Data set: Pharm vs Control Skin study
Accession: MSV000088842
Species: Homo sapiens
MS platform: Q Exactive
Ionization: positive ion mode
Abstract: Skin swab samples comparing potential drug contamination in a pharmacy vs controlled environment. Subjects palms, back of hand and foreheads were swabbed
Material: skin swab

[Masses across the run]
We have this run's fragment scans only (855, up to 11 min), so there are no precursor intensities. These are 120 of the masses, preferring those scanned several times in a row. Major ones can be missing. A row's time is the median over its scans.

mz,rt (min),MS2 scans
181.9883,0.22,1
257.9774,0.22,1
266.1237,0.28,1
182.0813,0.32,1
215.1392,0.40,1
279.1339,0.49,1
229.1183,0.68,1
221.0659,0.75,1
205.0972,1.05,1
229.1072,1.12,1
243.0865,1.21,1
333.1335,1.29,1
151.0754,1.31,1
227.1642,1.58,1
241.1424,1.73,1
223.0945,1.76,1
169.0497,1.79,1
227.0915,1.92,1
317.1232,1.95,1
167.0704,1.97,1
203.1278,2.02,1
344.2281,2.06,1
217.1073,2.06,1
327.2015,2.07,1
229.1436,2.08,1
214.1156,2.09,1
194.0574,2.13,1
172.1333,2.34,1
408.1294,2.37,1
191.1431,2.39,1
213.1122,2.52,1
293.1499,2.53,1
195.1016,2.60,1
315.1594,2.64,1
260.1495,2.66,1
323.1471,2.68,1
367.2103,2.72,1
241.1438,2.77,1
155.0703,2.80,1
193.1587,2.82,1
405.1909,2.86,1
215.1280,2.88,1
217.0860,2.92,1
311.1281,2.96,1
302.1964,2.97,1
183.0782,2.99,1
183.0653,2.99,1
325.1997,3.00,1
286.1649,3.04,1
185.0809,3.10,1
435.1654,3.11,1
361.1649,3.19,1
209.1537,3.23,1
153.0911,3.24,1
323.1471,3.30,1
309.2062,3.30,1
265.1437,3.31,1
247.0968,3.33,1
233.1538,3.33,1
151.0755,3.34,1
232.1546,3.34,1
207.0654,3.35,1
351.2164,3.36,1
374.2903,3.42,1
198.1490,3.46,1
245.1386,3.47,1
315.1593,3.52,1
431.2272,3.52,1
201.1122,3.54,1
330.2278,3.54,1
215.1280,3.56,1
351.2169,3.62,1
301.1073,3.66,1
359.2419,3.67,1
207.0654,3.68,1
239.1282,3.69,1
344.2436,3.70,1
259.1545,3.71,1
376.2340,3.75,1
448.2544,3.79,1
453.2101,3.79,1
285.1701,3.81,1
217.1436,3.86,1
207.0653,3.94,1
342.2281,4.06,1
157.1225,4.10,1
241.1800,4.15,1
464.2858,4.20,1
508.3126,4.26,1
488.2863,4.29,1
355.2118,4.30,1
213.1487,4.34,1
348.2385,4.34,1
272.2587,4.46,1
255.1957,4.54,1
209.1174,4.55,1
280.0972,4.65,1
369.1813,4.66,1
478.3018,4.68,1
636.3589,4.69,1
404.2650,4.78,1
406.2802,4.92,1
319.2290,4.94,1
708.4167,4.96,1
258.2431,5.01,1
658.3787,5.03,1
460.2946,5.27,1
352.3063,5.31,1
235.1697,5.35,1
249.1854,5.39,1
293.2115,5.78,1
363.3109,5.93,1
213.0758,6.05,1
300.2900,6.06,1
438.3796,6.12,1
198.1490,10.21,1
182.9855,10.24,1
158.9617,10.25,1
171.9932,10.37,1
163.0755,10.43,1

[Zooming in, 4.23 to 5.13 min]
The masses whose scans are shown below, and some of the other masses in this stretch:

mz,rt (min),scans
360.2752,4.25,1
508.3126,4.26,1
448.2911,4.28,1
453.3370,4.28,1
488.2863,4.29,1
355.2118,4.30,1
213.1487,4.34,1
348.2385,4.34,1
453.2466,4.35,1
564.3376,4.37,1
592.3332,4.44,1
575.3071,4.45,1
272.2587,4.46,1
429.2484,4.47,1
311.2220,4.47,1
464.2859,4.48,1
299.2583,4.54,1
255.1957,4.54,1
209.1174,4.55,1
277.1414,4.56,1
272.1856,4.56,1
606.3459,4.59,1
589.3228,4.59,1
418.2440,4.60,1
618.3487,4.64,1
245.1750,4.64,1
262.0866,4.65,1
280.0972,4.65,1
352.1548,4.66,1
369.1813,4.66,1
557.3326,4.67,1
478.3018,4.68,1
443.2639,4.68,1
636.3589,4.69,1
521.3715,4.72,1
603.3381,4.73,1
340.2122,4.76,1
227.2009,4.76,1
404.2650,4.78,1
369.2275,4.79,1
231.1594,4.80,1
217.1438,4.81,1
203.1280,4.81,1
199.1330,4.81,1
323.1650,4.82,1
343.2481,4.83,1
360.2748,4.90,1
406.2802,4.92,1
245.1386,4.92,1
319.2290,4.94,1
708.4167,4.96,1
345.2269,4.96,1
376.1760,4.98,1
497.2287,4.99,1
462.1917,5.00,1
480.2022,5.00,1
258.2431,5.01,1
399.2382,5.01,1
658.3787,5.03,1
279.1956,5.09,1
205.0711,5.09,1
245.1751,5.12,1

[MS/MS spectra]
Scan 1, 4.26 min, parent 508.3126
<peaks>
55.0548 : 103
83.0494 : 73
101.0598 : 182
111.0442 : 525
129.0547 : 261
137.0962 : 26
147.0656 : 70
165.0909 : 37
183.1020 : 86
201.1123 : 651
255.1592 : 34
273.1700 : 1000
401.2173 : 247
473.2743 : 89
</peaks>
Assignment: Ion C24H46NO10+, likely [M+NH4]+ of C24H42O10; structure open.
Possible structures for C24H42O10 [M+NH4]+ (probability):
O=C(CCCCC(=O)OCCCCOC(=O)CCCCC(=O)OCCCCO)OCCCCO: 40%
none of these: 60%
Peak assignments:
55.0548: C4H7+
83.0494: C5H7O+
101.0598: C5H9O2+
111.0442: C6H7O2+
129.0547: C6H9O3+
147.0656: C6H11O4+
183.1020: C10H15O3+
201.1123: C10H17O4+
273.1700: C14H25O5+
473.2743: C24H41O9+ (loss of H2O + NH3)

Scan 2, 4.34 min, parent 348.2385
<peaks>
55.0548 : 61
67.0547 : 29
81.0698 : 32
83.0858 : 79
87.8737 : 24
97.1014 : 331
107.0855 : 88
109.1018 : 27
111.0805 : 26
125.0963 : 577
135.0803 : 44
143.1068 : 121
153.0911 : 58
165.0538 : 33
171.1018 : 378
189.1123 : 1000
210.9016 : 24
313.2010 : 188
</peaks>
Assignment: Ion C17H34NO6+, likely [M+NH4]+ of C17H30O6; structure open.
Peak assignments:
55.0548: C4H7+
83.0858: C6H11+
97.1014: C7H13+
107.0855: C8H11+
125.0963: C8H13O+
135.0803: C9H11O+
143.1068: C8H15O2+
153.0911: C9H13O2+
171.1018: C9H15O3+
189.1123: C9H17O4+
313.2010: C17H29O5+ (loss of H2O + NH3)

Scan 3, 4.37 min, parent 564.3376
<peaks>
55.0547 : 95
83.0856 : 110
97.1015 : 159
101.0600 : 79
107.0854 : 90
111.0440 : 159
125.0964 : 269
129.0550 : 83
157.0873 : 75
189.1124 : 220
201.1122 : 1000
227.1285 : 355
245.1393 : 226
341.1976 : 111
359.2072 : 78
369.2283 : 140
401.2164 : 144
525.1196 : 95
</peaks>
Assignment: Ion C27H50NO11+, likely [M+NH4]+ of C27H46O11; structure open.
Peak assignments:
55.0547: C4H7+
83.0856: C6H11+
97.1015: C7H13+
101.0600: C5H9O2+
107.0854: C8H11+
111.0440: C6H7O2+
125.0964: C8H13O+
129.0550: C6H9O3+
189.1124: C9H17O4+
201.1122: C10H17O4+
227.1285: C12H19O4+
245.1393: C12H21O5+
359.2072: C18H31O7+
369.2283: C20H33O6+
401.2164: C20H33O8+

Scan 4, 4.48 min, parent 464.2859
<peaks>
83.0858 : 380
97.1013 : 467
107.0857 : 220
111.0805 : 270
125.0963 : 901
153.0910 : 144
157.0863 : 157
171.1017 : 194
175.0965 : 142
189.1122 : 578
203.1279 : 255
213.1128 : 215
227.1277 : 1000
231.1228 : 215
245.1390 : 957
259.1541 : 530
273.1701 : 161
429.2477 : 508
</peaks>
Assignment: Ion C22H42NO9+, likely [M+NH4]+ of C22H38O9; structure open.
Possible structures for C22H38O9 [M+NH4]+ (probability):
COC(=O)CCCCCCCC(=O)OCC(O)COC(=O)CCCCCCCC(=O)O (in silico): 5%
COC(=O)CCCCCCCC(=O)OC(CO)COC(=O)CCCCCCCC(=O)O (in silico): 4%
COC(=O)CCCCCCCC(=O)OCC(CO)OC(=O)CCCCCCCC(=O)O (in silico): 4%
none of these: 87%
Peak assignments:
83.0858: C6H11+
97.1013: C7H13+
107.0857: C8H11+
111.0805: C7H11O+
125.0963: C8H13O+
153.0910: C9H13O2+
157.0863: C8H13O3+
171.1017: C9H15O3+
175.0965: C8H15O4+
189.1122: C9H17O4+
203.1279: C10H19O4+
213.1128: C11H17O4+
227.1277: C12H19O4+
231.1228: C11H19O5+
245.1390: C12H21O5+
259.1541: C13H23O5+
273.1701: C14H25O5+
429.2477: C22H37O8+ (loss of H2O + NH3)

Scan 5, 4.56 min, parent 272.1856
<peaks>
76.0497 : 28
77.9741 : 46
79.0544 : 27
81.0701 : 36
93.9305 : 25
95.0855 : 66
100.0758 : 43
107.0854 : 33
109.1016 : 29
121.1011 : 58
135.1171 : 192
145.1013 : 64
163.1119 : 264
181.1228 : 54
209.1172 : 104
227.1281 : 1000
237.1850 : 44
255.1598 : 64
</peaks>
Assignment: The ion is C14H26NO4+.
Peak assignments:
95.0855: C7H11+
121.1011: C9H13+
135.1171: C10H15+
145.1013: C11H13+
163.1119: C11H15O+
181.1228: C11H17O2+ (loss of C3H9NO2)
209.1172: C12H17O3+
227.1281: C12H19O4+ (loss of C2H7N)
255.1598: C14H23O4+ (loss of NH3)

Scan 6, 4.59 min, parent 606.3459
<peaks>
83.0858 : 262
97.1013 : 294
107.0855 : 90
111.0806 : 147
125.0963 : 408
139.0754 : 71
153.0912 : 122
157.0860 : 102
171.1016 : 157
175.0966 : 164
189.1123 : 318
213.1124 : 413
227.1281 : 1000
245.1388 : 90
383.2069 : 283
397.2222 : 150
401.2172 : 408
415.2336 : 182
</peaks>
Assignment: By mass alone: 171.1016 C9H15O3+, 157.0860 C8H13O3+, 153.0912 C9H13O2+, 139.0754 C8H11O2+, 125.0963 C8H13O+, 111.0806 C7H11O+, 107.0855 C8H11+, 97.1013 C7H13+, 83.0858 C6H11+.

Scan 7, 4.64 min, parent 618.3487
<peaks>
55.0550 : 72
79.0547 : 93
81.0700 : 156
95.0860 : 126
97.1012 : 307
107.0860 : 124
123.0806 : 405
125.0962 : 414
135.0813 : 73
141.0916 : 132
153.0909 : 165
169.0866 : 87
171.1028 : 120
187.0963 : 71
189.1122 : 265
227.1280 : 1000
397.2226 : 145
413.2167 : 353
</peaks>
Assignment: Best ion formula, uncertain: C30H52NO12+. This ion alone may not settle the call.
Peak assignments:
55.0550: C4H7+
79.0547: C6H7+
81.0700: C6H9+
95.0860: C7H11+
97.1012: C7H13+
107.0860: C8H11+
125.0962: C8H13O+
135.0813: C9H11O+
141.0916: C8H13O2+
153.0909: C9H13O2+
169.0866: C9H13O3+
187.0963: C9H15O4+
189.1122: C9H17O4+
227.1280: C12H19O4+
397.2226: C21H33O7+
413.2167: C21H33O8+

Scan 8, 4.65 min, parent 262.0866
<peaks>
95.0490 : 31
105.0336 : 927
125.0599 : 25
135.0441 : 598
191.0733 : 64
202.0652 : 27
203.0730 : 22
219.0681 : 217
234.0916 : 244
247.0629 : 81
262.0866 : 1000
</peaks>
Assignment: The ion is C17H12NO2+.
Peak assignments:
105.0336: C7H5O+
135.0441: C8H7O2+
219.0681: C15H9NO+•
234.0916: C16H12NO+ (loss of CO)
262.0866: C17H12NO2+ (precursor)

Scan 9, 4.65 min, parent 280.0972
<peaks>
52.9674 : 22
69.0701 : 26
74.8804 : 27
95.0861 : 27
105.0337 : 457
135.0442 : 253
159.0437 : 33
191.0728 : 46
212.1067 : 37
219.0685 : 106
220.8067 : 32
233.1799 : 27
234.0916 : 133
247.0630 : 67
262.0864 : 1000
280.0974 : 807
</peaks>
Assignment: Ion C17H14NO3+, likely [M+H]+ of C17H13NO3; structure open.
Peak assignments:
105.0337: C7H5O+
135.0442: C8H7O2+
219.0685: C15H9NO+•
234.0916: C16H12NO+ (loss of CH2O2)
262.0864: C17H12NO2+ (loss of H2O)
280.0974: C17H14NO3+ (precursor)

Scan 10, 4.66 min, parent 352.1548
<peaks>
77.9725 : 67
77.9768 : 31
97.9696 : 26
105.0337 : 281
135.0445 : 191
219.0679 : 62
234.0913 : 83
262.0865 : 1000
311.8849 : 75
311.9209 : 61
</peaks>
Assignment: The ion is C21H22NO4+.
Peak assignments:
105.0337: C7H5O+
135.0445: C8H7O2+
234.0913: C16H12NO+
262.0865: C17H12NO2+ (loss of C4H10O2)

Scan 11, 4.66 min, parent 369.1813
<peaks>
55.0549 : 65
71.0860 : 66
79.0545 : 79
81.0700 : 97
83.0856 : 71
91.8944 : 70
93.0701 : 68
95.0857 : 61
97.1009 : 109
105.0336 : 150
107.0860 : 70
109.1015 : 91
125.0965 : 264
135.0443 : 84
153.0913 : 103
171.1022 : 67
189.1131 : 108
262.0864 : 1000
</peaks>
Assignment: Best ion formula, uncertain: C21H25N2O4+. Some main peaks are unassigned, so the spectrum may be mixed.

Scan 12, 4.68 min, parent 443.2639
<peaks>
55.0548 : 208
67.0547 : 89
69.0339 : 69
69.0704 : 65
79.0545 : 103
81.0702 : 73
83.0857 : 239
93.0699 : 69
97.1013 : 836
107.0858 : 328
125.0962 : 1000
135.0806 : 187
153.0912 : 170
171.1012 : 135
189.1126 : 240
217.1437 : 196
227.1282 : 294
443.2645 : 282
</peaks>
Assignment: Best ion formula, uncertain: C23H39O8+.
Peak assignments:
55.0548: C4H7+
67.0547: C5H7+
69.0339: C4H5O+
69.0704: C5H9+
79.0545: C6H7+
81.0702: C6H9+
83.0857: C6H11+
93.0699: C7H9+
97.1013: C7H13+
107.0858: C8H11+
125.0962: C8H13O+
135.0806: C9H11O+
153.0912: C9H13O2+
171.1012: C9H15O3+
189.1126: C9H17O4+
217.1437: C11H21O4+
227.1282: C12H19O4+
443.2645: C23H39O8+ (precursor)

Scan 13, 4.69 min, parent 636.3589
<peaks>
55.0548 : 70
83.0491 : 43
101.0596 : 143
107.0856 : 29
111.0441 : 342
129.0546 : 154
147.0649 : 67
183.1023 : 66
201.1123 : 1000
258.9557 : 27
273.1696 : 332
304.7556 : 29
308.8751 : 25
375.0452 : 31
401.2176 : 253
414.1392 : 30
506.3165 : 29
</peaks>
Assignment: Ion C30H54NO13+, likely [M+NH4]+ of C30H50O13; structure open.
Peak assignments:
55.0548: C4H7+
83.0491: C5H7O+
101.0596: C5H9O2+
111.0441: C6H7O2+
129.0546: C6H9O3+
147.0649: C6H11O4+
183.1023: C10H15O3+
201.1123: C10H17O4+
273.1696: C14H25O5+
401.2176: C20H33O8+

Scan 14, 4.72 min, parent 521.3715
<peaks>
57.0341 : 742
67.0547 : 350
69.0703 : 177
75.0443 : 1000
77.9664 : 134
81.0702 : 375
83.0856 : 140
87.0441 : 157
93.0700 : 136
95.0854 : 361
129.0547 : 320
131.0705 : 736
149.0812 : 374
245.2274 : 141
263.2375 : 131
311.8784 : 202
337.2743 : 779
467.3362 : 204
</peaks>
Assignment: By mass alone: 149.0812 C6H13O4+, 131.0705 C6H11O3+, 129.0547 C6H9O3+, 95.0854 C7H11+, 93.0700 C7H9+, 87.0441 C4H7O2+, 83.0856 C6H11+, 81.0702 C6H9+, 75.0443 C3H7O2+, 69.0703 C5H9+, 67.0547 C5H7+.

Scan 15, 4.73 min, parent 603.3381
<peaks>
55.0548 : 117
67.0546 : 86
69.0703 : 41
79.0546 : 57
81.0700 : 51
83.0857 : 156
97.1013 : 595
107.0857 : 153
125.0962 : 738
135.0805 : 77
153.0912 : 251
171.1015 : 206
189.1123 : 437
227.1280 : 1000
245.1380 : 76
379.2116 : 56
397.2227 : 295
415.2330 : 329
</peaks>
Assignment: Best ion formula, uncertain: C30H51O12+.
Peak assignments:
55.0548: C4H7+
67.0546: C5H7+
69.0703: C5H9+
79.0546: C6H7+
81.0700: C6H9+
83.0857: C6H11+
97.1013: C7H13+
107.0857: C8H11+
125.0962: C8H13O+
135.0805: C9H11O+
153.0912: C9H13O2+
171.1015: C9H15O3+
189.1123: C9H17O4+
227.1280: C12H19O4+
245.1380: C12H21O5+
379.2116: C21H31O6+
397.2227: C21H33O7+
415.2330: C21H35O8+

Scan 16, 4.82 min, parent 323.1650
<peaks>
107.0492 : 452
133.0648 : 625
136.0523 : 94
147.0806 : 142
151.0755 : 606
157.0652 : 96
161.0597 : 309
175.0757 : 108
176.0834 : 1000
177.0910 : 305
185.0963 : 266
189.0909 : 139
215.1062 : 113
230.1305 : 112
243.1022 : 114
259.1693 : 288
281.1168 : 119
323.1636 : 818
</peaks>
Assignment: Candidate ion formulas, none certain: C21H23O3+ 0.81. If C21H23O3+: peaks explained: 281.1168 C18H17O3+, 243.1022 C15H15O3+, 215.1062 C14H15O2+, 189.0909 C12H13O2+, 185.0963 C13H13O+, 177.0910 C11H13O2+, 175.0757 C11H11O2+, 161.0597 C10H9O2+, 157.0652 C11H9O+, 151.0755 C9H11O2+, 147.0806 C10H11O+, 133.0648 C9H9O+, 107.0492 C7H7O+.

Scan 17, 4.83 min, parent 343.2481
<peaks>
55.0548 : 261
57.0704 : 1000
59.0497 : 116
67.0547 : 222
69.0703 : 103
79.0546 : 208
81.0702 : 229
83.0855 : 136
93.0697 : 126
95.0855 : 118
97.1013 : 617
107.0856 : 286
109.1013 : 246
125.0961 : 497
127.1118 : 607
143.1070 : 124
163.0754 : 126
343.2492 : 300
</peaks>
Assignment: Best ion formula, uncertain: C19H35O5+.
Peak assignments:
55.0548: C4H7+
57.0704: C4H9+
59.0497: C3H7O+
67.0547: C5H7+
69.0703: C5H9+
79.0546: C6H7+
81.0702: C6H9+
83.0855: C6H11+
93.0697: C7H9+
95.0855: C7H11+
97.1013: C7H13+
107.0856: C8H11+
109.1013: C8H13+
125.0961: C8H13O+
127.1118: C8H15O+
143.1070: C8H15O2+
163.0754: C10H11O2+
343.2492: C19H35O5+ (precursor)

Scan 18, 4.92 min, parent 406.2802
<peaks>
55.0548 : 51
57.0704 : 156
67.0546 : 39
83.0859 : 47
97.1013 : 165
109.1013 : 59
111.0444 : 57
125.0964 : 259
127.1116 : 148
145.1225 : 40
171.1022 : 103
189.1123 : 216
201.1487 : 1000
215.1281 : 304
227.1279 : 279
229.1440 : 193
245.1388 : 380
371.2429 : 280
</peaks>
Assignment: Best ion formula, uncertain: C20H40NO7+.
Peak assignments:
55.0548: C4H7+
57.0704: C4H9+
83.0859: C6H11+
97.1013: C7H13+
109.1013: C8H13+
111.0444: C6H7O2+
125.0964: C8H13O+
127.1116: C8H15O+
145.1225: C8H17O2+
171.1022: C9H15O3+
189.1123: C9H17O4+
201.1487: C11H21O3+
215.1281: C11H19O4+
229.1440: C12H21O4+
245.1388: C12H21O5+
371.2429: C20H35O6+ (loss of H2O + NH3)

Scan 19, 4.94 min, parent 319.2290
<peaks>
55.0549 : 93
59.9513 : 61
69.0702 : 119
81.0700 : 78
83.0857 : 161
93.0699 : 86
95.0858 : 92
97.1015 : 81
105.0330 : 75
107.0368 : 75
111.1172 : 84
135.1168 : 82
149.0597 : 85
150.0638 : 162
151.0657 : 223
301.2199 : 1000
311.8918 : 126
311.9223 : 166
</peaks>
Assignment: Best ion formula, uncertain: C20H31O3+.

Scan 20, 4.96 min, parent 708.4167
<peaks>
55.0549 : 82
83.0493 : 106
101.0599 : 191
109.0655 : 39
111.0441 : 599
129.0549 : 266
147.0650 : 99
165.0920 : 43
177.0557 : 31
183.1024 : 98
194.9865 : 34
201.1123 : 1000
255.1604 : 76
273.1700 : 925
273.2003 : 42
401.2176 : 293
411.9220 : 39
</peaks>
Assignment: Ion C34H62NO14+, likely [M+NH4]+ of C34H58O14; structure open.
Peak assignments:
55.0549: C4H7+
83.0493: C5H7O+
101.0599: C5H9O2+
111.0441: C6H7O2+
129.0549: C6H9O3+
147.0650: C6H11O4+
165.0920: C10H13O2+
183.1024: C10H15O3+
201.1123: C10H17O4+
273.1700: C14H25O5+
401.2176: C20H33O8+

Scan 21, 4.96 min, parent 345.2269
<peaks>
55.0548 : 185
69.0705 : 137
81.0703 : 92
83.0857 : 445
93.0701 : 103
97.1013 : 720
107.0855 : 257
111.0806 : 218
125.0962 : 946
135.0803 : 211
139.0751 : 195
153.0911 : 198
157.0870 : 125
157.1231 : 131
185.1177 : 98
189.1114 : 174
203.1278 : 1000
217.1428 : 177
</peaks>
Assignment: Ion C18H33O6+, likely [M+H]+ of C18H32O6; structure open. Class: Fatty Acyls.
Peak assignments:
55.0548: C4H7+
69.0705: C5H9+
81.0703: C6H9+
83.0857: C6H11+
93.0701: C7H9+
97.1013: C7H13+
107.0855: C8H11+
111.0806: C7H11O+
125.0962: C8H13O+
135.0803: C9H11O+
139.0751: C8H11O2+
153.0911: C9H13O2+
157.0870: C8H13O3+
157.1231: C9H17O2+
185.1177: C10H17O3+
189.1114: C9H17O4+
203.1278: C10H19O4+
217.1428: C11H21O4+

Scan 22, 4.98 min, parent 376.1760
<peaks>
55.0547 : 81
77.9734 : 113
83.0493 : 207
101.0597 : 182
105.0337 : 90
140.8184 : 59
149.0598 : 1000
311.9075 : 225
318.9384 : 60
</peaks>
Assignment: Tentatively Triethylene glycol dibenzoate, O=C(OCCOCCOCCOC(=O)c1ccccc1)c1ccccc1 (C20H22O6, [M+NH4]+).
Possible structures for C20H22O6 [M+NH4]+ (probability):
Triethylene glycol dibenzoate, O=C(OCCOCCOCCOC(=O)c1ccccc1)c1ccccc1: 67%
none of these: 33%
Peak assignments:
55.0547: C4H7+
83.0493: C5H7O+
101.0597: C5H9O2+
105.0337: C7H5O+
149.0598: C9H9O2+

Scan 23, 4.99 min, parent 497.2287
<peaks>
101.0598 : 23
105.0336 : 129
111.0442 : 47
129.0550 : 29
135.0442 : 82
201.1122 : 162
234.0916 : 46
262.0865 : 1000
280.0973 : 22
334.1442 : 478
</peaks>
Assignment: Candidate ion formulas, none certain: C27H33N2O7+ 0.87. If right, neutral C27H32N2O7, [M+H]+. If C27H33N2O7+: fragment formulas: 334.1442 C21H20NO3+, 262.0865 C17H12NO2+, 234.0916 C16H12NO+, 201.1122 C10H17O4+, 135.0442 C8H7O2+, 111.0442 C6H7O2+, 105.0336 C7H5O+.

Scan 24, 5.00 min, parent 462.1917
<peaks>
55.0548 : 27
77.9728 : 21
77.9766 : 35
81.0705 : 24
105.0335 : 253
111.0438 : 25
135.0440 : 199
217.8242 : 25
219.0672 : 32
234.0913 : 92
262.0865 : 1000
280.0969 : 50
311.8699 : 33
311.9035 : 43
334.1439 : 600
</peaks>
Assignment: Candidate ion formulas, none certain: C27H28NO6+ 0.84. If right, neutral C27H27NO6, [M+H]+. If C27H28NO6+: assigned ions: 334.1439 C21H20NO3+, 280.0969 C17H14NO3+, 262.0865 C17H12NO2+, 234.0913 C16H12NO+, 135.0440 C8H7O2+, 105.0335 C7H5O+.

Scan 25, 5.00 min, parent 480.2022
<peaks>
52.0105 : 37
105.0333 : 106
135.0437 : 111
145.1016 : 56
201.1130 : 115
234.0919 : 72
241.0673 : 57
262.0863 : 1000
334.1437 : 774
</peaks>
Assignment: Mass differences fit C6H10O4 to 334.1437. By mass alone: 145.1016 C11H13+, 105.0333 C7H5O+.

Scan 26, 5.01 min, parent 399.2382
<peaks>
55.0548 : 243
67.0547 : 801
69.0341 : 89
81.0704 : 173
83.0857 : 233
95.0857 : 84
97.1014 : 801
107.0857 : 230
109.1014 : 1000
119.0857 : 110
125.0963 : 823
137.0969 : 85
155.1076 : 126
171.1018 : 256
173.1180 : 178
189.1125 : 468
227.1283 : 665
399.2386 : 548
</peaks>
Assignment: Ion C21H35O7+, likely [M+H]+ of C21H34O7; structure open.
Peak assignments:
55.0548: C4H7+
67.0547: C5H7+
69.0341: C4H5O+
81.0704: C6H9+
83.0857: C6H11+
95.0857: C7H11+
97.1014: C7H13+
107.0857: C8H11+
109.1014: C8H13+
119.0857: C9H11+
125.0963: C8H13O+
137.0969: C9H13O+
155.1076: C9H15O2+
171.1018: C9H15O3+
173.1180: C9H17O3+
189.1125: C9H17O4+
227.1283: C12H19O4+
399.2386: C21H35O7+ (precursor)

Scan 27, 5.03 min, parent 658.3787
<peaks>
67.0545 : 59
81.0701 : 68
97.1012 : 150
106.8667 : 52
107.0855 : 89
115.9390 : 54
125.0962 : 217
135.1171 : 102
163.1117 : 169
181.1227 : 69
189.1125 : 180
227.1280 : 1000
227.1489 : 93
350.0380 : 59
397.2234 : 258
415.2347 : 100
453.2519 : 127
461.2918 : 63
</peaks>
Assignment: Ion C33H56NO12+, likely [M+NH4]+ of C33H52O12; structure open.
Peak assignments:
67.0545: C5H7+
81.0701: C6H9+
97.1012: C7H13+
107.0855: C8H11+
125.0962: C8H13O+
135.1171: C10H15+
163.1117: C11H15O+
181.1227: C11H17O2+
189.1125: C9H17O4+
227.1280: C12H19O4+
397.2234: C21H33O7+

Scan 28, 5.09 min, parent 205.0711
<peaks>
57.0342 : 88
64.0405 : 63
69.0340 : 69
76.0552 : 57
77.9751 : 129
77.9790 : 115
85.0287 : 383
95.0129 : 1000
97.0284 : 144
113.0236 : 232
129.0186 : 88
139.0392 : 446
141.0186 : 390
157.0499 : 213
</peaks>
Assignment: Level 3: related to the [M+H]+ ion of ascorbic acid, OCC(O)c1oc(O)c(O)c1O, with +C2H4 (+28.0313 Da). 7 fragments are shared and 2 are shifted. So [M+H]+ of C8H12O6. Treat the relationship as a lead only.
Peak assignments:
57.0342: C3H5O+
69.0340: C4H5O+
85.0287: C4H5O2+
95.0129: C5H3O2+
97.0284: C5H5O2+
113.0236: C5H5O3+ (loss of C3H8O3)
129.0186: C5H5O4+ (loss of C3H8O2)
139.0392: C7H7O3+
141.0186: C6H5O4+
157.0499: C7H9O4+ (loss of CH4O2)

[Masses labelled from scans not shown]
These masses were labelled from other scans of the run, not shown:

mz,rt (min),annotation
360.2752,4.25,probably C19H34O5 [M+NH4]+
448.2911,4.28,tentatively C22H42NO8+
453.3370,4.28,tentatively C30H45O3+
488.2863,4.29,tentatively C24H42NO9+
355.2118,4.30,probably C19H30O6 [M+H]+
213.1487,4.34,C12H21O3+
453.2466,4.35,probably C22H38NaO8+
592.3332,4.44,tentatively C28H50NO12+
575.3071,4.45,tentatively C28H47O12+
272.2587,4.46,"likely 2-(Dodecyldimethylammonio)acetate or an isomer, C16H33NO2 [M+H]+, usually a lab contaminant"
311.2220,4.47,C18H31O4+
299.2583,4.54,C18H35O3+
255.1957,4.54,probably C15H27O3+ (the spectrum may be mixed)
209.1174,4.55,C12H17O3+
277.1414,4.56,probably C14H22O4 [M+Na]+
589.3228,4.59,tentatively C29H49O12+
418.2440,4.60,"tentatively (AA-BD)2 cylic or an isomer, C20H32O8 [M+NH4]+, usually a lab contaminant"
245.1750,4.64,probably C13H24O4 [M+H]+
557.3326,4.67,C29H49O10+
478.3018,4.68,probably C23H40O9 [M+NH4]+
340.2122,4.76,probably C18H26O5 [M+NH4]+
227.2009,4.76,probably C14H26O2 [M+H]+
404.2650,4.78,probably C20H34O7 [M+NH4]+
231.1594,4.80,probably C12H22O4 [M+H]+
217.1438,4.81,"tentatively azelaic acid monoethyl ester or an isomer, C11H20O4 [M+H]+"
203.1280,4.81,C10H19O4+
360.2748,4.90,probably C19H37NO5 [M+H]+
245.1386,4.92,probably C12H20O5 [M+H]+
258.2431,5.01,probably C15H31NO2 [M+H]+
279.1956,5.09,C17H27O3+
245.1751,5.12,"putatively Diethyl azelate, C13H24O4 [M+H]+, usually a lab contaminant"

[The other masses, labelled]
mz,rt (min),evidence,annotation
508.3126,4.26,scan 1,probably C24H42O10 [M+NH4]+
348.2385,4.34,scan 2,probably C17H30O6 [M+NH4]+
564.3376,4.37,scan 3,probably C27H46O11 [M+NH4]+
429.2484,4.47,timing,probably [M+H-H2O]+ of the molecule that gives 464.2859 (C22H38O9)
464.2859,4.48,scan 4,probably C22H38O9 [M+NH4]+
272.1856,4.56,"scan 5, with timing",probably [M+NH4]+ of the molecule that gives 277.1414 (C14H22O4)
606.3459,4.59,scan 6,unassigned
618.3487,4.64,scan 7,tentatively C30H52NO12+
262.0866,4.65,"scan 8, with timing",probably [M+H-H2O]+ of the molecule that gives 280.0972 (C17H13NO3)
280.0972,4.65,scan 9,probably C17H13NO3 [M+H]+
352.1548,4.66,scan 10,C21H22NO4+
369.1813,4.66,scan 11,tentatively C21H25N2O4+ (the spectrum may be mixed)
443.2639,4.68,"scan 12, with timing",probably [M+H-H2O]+ of the molecule that gives 478.3018 (C23H40O9)
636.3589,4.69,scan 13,probably C30H50O13 [M+NH4]+
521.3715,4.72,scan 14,unassigned
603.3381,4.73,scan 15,tentatively C30H51O12+
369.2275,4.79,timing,probably [M+H-H2O]+ of the molecule that gives 404.2650 (C20H34O7)
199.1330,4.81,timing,probably [M+H-H2O]+ of the molecule that gives 217.1438 (tentatively azelaic acid monoethyl ester or an isomer)
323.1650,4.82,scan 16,unassigned
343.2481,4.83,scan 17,tentatively C19H35O5+
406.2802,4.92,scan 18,tentatively C20H40NO7+
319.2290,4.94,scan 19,tentatively C20H31O3+
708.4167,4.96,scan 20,probably C34H58O14 [M+NH4]+
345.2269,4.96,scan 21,probably C18H32O6 [M+H]+
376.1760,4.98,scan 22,"tentatively Triethylene glycol dibenzoate, C20H22O6 [M+NH4]+, usually a lab contaminant"
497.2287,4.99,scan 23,unassigned
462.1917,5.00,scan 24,unassigned
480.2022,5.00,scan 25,unassigned
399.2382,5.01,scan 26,probably C21H34O7 [M+H]+
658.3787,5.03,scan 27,probably C33H52O12 [M+NH4]+
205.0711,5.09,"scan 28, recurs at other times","probably C8H12O6 [M+H]+ (perhaps background, or a peak's tail)"

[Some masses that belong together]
- At 4.48 min, 2 masses probably come from one molecule, C22H38O9: 464.2859 [M+NH4]+ and 429.2484 [M+H-H2O]+.
- At 4.56 min, 2 masses probably come from one molecule, C14H22O4: 277.1414 [M+Na]+ and 272.1856 [M+NH4]+.
- At 4.65 min, 2 masses probably come from one molecule, C17H13NO3: 280.0972 [M+H]+ and 262.0866 [M+H-H2O]+.
- At 4.68 min, 2 masses probably come from one molecule, C23H40O9: 478.3018 [M+NH4]+ and 443.2639 [M+H-H2O]+.
- At 4.78 min, 2 masses probably come from one molecule, C20H34O7: 404.2650 [M+NH4]+ and 369.2275 [M+H-H2O]+.
- At 4.81 min, 2 masses probably come from one molecule, tentatively azelaic acid monoethyl ester or an isomer (C11H20O4): 217.1438 [M+H]+ and 199.1330 [M+H-H2O]+.